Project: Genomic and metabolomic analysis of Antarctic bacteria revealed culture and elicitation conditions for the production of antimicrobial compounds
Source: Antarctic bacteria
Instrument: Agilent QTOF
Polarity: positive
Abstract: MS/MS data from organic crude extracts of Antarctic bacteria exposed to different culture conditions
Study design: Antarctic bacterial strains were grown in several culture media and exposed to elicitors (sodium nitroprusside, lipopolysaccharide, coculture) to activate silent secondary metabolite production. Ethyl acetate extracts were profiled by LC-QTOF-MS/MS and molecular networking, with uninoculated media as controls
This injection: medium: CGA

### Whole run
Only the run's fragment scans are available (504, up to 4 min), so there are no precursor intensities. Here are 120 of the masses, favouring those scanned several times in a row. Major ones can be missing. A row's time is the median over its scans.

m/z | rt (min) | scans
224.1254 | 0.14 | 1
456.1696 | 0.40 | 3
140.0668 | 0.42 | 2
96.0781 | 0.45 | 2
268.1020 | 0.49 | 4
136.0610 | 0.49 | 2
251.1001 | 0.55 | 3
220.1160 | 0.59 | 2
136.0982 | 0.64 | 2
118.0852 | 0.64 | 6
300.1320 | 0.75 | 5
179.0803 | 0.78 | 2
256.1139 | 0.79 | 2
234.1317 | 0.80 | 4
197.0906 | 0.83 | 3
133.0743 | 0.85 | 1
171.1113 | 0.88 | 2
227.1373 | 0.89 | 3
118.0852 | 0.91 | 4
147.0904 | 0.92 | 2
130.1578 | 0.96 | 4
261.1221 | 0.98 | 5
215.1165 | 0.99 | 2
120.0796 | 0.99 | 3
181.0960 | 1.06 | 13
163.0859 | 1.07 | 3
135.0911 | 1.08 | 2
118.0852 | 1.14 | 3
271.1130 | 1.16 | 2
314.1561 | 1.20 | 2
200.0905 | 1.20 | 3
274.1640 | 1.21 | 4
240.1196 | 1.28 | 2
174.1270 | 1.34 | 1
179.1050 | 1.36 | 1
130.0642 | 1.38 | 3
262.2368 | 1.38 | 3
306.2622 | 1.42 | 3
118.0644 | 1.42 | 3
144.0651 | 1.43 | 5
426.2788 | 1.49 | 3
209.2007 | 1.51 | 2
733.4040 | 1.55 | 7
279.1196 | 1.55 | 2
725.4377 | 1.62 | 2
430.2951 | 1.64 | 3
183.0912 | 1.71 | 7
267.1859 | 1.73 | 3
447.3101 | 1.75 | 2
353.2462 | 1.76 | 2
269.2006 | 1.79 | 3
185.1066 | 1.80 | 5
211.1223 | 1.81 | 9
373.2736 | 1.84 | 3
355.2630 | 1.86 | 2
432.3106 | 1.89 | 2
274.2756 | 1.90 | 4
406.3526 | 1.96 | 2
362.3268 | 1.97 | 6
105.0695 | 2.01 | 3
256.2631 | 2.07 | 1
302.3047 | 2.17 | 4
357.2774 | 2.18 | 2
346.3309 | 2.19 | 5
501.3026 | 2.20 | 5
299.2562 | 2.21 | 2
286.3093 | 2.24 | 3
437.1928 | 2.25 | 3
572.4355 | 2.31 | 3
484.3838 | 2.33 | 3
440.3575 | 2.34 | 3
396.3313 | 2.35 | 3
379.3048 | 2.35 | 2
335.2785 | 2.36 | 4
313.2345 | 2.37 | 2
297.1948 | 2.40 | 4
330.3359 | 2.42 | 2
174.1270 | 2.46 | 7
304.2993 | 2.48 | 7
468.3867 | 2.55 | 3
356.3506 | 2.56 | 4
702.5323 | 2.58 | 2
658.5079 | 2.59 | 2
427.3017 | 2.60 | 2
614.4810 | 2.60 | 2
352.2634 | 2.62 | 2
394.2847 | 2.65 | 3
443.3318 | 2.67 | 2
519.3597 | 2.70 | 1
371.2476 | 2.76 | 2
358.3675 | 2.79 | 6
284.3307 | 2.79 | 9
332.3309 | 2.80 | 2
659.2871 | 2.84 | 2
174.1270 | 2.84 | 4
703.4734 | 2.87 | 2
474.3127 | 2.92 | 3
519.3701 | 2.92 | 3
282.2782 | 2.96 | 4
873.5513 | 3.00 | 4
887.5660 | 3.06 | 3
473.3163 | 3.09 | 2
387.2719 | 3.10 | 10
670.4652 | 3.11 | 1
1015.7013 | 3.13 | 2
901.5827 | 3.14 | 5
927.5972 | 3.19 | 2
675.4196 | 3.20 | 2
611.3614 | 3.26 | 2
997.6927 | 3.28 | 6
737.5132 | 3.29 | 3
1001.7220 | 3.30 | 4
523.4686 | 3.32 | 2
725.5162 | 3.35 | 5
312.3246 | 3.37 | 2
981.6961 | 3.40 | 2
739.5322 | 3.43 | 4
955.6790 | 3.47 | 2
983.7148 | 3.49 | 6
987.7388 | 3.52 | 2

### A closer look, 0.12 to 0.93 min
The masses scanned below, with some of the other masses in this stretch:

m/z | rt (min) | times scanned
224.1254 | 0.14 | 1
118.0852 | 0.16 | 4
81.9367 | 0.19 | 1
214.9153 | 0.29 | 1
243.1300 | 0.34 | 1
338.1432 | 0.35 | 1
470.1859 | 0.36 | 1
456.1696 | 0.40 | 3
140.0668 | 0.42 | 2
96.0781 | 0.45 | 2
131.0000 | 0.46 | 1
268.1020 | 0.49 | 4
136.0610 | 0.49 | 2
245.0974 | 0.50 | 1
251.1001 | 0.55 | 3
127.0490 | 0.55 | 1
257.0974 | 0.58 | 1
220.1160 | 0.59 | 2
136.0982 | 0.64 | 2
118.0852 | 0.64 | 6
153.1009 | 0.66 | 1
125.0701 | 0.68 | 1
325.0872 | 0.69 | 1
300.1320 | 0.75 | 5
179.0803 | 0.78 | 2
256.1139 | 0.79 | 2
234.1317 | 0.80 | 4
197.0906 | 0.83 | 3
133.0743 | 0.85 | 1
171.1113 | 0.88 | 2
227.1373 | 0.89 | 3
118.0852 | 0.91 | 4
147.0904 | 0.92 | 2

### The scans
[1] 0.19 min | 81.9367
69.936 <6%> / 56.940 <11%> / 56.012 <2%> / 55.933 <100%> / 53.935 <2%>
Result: Likely inorganic or metal-containing ion.

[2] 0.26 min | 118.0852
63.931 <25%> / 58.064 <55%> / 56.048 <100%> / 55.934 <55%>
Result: The ion is C5H12NO2+.
Peaks:
- 56.048: C3H6N+ (C2H6O2 lost)
- 58.064: C3H8N+ (C2H4O2 lost)

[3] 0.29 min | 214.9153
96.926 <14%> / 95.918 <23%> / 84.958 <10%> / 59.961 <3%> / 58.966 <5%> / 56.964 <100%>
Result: Likely inorganic or metal-containing ion.

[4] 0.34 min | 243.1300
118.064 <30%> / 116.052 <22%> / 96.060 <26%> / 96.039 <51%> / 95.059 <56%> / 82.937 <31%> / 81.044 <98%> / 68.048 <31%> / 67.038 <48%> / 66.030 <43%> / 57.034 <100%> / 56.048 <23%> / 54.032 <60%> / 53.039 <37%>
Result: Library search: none. No confident formula. Small ions: 57.034 C3H5O+, 56.048 C3H6N+.

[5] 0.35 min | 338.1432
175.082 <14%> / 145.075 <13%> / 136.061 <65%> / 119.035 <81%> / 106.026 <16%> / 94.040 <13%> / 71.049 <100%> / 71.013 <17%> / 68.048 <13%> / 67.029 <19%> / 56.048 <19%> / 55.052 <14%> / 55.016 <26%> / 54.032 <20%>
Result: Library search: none. No confident formula. Small ions: 71.013 C3H3O2+, 67.029 C3H3N2+, 56.048 C3H6N+, 55.052 C4H7+, 55.016 C3H3O+.

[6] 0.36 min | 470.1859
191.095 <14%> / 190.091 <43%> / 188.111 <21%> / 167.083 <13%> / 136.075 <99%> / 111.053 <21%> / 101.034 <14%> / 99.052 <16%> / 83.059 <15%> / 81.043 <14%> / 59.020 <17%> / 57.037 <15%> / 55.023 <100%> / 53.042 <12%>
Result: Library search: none. No confident formula.

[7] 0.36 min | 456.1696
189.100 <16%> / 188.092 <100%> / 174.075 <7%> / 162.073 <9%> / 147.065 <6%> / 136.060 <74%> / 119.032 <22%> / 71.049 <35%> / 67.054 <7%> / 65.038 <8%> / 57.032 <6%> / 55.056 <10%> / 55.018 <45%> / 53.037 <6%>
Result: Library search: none. Formula candidates: C17H30NO13+, score 0.48. Small ions: 57.032 C3H5O+, 55.018 C3H3O+.

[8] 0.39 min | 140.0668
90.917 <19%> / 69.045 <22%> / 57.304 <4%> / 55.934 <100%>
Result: The ion is C5H11NNaO2+. Another ion of the same compound would help confirm this. Some main peaks are unassigned, so the spectrum may be mixed.

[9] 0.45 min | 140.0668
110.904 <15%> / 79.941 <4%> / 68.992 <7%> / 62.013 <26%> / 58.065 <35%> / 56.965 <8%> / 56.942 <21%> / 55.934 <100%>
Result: The ion is C5H11NNaO2+. Another ion of the same compound would help confirm this. Some main peaks are unassigned, so the spectrum may be mixed.

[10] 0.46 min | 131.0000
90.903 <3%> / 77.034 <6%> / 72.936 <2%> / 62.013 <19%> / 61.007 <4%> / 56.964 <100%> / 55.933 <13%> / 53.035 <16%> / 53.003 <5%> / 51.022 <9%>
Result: Likely inorganic or metal-containing ion.

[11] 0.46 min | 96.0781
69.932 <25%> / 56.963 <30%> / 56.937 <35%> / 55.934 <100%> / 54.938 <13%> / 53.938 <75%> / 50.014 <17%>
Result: Likely inorganic or metal-containing ion.

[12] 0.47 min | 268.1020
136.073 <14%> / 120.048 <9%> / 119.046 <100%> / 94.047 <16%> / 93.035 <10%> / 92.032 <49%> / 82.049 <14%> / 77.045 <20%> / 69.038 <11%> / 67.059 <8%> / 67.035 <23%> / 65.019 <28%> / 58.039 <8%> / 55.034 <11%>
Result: The ion is C10H14N5O4+. A better scan would help confirm this.

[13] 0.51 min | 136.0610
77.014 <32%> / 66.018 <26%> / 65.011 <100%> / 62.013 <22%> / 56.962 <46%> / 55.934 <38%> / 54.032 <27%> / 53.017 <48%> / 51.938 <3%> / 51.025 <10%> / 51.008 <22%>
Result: Tentative composition C5H6N5+. Some main peaks are unassigned, so the spectrum may be mixed.

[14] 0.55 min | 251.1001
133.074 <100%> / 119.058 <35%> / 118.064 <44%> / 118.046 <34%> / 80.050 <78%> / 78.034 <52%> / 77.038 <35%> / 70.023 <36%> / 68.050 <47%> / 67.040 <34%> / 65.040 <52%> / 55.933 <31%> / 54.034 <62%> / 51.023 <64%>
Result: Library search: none. Formula candidates: C12H15N2O4+, score 0.19. Mass differences fit C5H8O4 to 119.058. Small ions: 80.050 C5H6N+, 78.034 C5H4N+, 77.038 C6H5+, 68.050 C4H6N+, 54.034 C3H4N+, 51.023 C4H3+.

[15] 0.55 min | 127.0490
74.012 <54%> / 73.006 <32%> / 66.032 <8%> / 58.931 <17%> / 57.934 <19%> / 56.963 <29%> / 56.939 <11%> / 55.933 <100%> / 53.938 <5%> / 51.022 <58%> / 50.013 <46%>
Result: The ion is C5H7N2O2+. A better scan would help confirm this. Some main peaks are unassigned, so the spectrum may be mixed.

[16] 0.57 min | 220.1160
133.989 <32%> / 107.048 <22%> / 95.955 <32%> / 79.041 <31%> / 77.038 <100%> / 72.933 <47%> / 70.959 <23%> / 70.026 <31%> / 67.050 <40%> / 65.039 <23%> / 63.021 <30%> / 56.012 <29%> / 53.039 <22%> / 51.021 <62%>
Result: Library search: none. No confident formula. Small ions: 65.039 C5H5+, 56.012 C2H2NO+, 53.039 C4H5+.

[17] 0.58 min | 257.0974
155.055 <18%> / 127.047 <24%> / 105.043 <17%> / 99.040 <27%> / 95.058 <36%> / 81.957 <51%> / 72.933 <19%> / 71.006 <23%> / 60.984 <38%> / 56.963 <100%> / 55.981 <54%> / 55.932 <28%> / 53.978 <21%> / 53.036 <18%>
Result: Tentative composition C11H14N4NaO2+. Another ion of the same compound would help confirm this. Some main peaks are unassigned, so the spectrum may be mixed.

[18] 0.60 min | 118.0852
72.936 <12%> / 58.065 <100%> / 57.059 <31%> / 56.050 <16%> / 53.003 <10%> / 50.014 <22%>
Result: The ion is C5H12NO2+. Likely class: Carboxylic acids and derivatives.
Peaks:
- 53.003: C3HO+
- 56.050: C3H6N+ (C2H6O2 lost)
- 58.065: C3H8N+ (C2H4O2 lost)

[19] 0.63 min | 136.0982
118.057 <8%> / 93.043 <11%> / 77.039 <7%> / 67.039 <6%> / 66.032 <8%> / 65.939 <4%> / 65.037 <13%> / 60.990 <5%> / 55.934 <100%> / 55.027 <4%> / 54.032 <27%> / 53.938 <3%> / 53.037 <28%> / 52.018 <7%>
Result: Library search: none. No confident formula. Small ions: 77.039 C6H5+.

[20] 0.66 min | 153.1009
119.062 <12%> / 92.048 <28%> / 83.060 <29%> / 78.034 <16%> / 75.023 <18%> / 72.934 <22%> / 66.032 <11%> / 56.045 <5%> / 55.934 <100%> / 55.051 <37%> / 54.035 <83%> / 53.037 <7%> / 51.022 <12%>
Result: Tentative composition C8H13N2O+. A better scan would help confirm this. Some main peaks are unassigned, so the spectrum may be mixed.

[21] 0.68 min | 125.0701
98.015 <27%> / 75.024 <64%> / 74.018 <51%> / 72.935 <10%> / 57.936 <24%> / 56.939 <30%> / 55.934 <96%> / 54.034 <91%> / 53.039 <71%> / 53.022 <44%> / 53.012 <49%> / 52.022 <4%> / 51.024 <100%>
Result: Ion C6H9N2O+, likely [M+H]+ of C6H8N2O; structure open.

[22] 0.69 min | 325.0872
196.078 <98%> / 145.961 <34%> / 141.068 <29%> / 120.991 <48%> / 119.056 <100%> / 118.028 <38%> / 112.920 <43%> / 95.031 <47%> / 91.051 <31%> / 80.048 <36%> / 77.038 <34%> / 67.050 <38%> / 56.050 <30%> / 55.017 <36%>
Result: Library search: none. No confident formula. Small ions: 56.050 C3H6N+, 55.017 C3H3O+.

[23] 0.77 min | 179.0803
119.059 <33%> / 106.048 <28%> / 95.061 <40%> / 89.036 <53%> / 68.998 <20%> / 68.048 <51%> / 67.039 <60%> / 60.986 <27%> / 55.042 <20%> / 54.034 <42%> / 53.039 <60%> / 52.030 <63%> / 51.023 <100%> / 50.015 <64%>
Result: Tentative composition C9H11N2O2+.
Peaks:
- 51.023: C4H3+
- 53.039: C4H5+
- 54.034: C3H4N+
- 68.048: C4H6N+
- 68.998: C3HO2+
- 95.061: C5H7N2+ (C4H4O2 lost)
- 119.059: C7H7N2+ (C2H4O2 lost)

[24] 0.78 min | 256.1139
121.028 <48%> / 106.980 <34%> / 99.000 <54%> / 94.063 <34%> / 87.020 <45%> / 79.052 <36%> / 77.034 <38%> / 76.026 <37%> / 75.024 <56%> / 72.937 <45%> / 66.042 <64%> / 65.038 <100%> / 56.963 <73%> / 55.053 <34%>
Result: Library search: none. No confident formula. Mass differences fit C6H10O5 to 94.063. Small ions: 55.053 C4H7+.

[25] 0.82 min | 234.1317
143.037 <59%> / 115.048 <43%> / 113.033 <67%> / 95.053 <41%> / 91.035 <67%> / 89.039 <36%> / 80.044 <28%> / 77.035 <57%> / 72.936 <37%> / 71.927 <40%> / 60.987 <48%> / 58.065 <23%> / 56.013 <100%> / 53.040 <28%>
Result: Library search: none. No confident formula. Small ions: 89.039 C7H5+, 58.065 C3H8N+, 56.013 C2H2NO+.

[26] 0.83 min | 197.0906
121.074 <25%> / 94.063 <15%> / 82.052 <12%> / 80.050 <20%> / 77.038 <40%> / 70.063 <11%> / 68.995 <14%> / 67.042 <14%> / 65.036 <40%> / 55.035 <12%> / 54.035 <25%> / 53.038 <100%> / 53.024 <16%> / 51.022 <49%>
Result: Tentative composition C9H13N2O3+.
Peaks:
- 51.022: C4H3+
- 53.038: C4H5+
- 54.035: C3H4N+
- 68.995: C3HO2+
- 77.038: C6H5+
- 80.050: C5H6N+
- 121.074: C7H9N2+ (C2H4O3 lost)

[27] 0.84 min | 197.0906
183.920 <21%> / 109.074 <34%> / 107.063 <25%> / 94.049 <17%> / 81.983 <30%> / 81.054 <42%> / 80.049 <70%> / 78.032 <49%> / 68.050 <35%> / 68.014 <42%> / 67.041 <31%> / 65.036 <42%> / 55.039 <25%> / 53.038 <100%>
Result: Tentative composition C9H13N2O3+.
Peaks:
- 53.038: C4H5+
- 68.014: C3H2NO+
- 68.050: C4H6N+
- 78.032: C5H4N+
- 80.049: C5H6N+
- 94.049: C2H8NO3+
Chance of each structure for C9H12N2O3 [M+H]+:
- CCOC(=O)c1noc2c1CNCC2 15%
- something else 85%

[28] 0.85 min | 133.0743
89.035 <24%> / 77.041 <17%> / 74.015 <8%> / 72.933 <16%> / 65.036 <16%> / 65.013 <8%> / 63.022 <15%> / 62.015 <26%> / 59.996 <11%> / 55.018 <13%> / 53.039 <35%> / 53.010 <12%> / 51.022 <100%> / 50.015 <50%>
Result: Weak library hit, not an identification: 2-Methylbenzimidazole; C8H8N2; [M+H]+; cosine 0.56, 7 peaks. Formula candidates: C8H9N2+, score 0.49. Small ions: 53.039 C4H5+.

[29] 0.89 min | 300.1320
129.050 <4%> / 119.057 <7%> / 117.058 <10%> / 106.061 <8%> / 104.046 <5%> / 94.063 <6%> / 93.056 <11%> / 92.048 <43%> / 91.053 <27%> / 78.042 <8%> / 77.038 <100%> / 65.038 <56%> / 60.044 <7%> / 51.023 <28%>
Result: Ion C16H18N3O3+, likely [M+H]+ of C16H17N3O3; structure open.
Peaks:
- 51.023: C4H3+
- 60.044: C2H6NO+
- 65.038: C5H5+
- 77.038: C6H5+
- 91.053: C7H7+
- 92.048: C6H6N+
- 94.063: C6H8N+

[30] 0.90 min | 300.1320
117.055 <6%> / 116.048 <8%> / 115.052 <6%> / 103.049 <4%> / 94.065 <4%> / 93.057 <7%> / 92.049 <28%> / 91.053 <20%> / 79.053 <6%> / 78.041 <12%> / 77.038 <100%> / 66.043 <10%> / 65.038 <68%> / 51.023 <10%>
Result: Ion C16H18N3O3+, likely [M+H]+ of C16H17N3O3; structure open.
Peaks:
- 51.023: C4H3+
- 65.038: C5H5+
- 77.038: C6H5+
- 79.053: C6H7+
- 91.053: C7H7+
- 92.049: C6H6N+
- 94.065: C6H8N+
- 103.049: C3H7N2O2+
- 115.052: C9H7+
- 116.048: C8H6N+
- 117.055: C5H9O3+

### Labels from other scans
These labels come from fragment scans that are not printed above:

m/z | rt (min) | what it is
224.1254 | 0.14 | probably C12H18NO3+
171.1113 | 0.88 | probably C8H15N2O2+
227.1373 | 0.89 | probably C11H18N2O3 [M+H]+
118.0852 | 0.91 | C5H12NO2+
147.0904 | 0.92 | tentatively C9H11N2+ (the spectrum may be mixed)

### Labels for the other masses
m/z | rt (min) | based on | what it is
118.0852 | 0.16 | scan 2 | C5H12NO2+
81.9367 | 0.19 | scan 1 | probably an inorganic or metal-containing ion
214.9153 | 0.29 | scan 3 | probably an inorganic or metal-containing ion
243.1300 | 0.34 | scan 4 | unlabelled
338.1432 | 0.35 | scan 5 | unlabelled
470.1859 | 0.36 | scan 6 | unlabelled
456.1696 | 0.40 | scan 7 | unlabelled
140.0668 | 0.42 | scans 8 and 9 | probably C5H11NNaO2+ (the spectrum may be mixed)
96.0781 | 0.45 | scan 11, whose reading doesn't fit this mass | unlabelled
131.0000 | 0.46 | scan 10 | probably an inorganic or metal-containing ion
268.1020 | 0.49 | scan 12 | probably C10H14N5O4+
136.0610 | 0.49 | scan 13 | tentatively C5H6N5+ (the spectrum may be mixed)
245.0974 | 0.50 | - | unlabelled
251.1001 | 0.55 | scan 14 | unlabelled
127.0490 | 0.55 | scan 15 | probably C5H7N2O2+ (the spectrum may be mixed)
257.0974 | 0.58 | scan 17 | tentatively C11H14N4NaO2+ (the spectrum may be mixed)
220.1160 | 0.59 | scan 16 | unlabelled
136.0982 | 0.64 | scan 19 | unlabelled
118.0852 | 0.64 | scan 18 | C5H12NO2+
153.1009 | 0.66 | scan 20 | tentatively C8H13N2O+ (the spectrum may be mixed)
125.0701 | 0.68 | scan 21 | probably C6H8N2O [M+H]+
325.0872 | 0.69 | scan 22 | unlabelled
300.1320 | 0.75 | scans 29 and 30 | probably C16H17N3O3 [M+H]+
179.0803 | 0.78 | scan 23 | tentatively C9H11N2O2+
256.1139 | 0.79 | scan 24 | unlabelled
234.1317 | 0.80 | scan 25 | unlabelled
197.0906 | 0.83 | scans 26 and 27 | tentatively C9H13N2O3+
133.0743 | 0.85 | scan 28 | unlabelled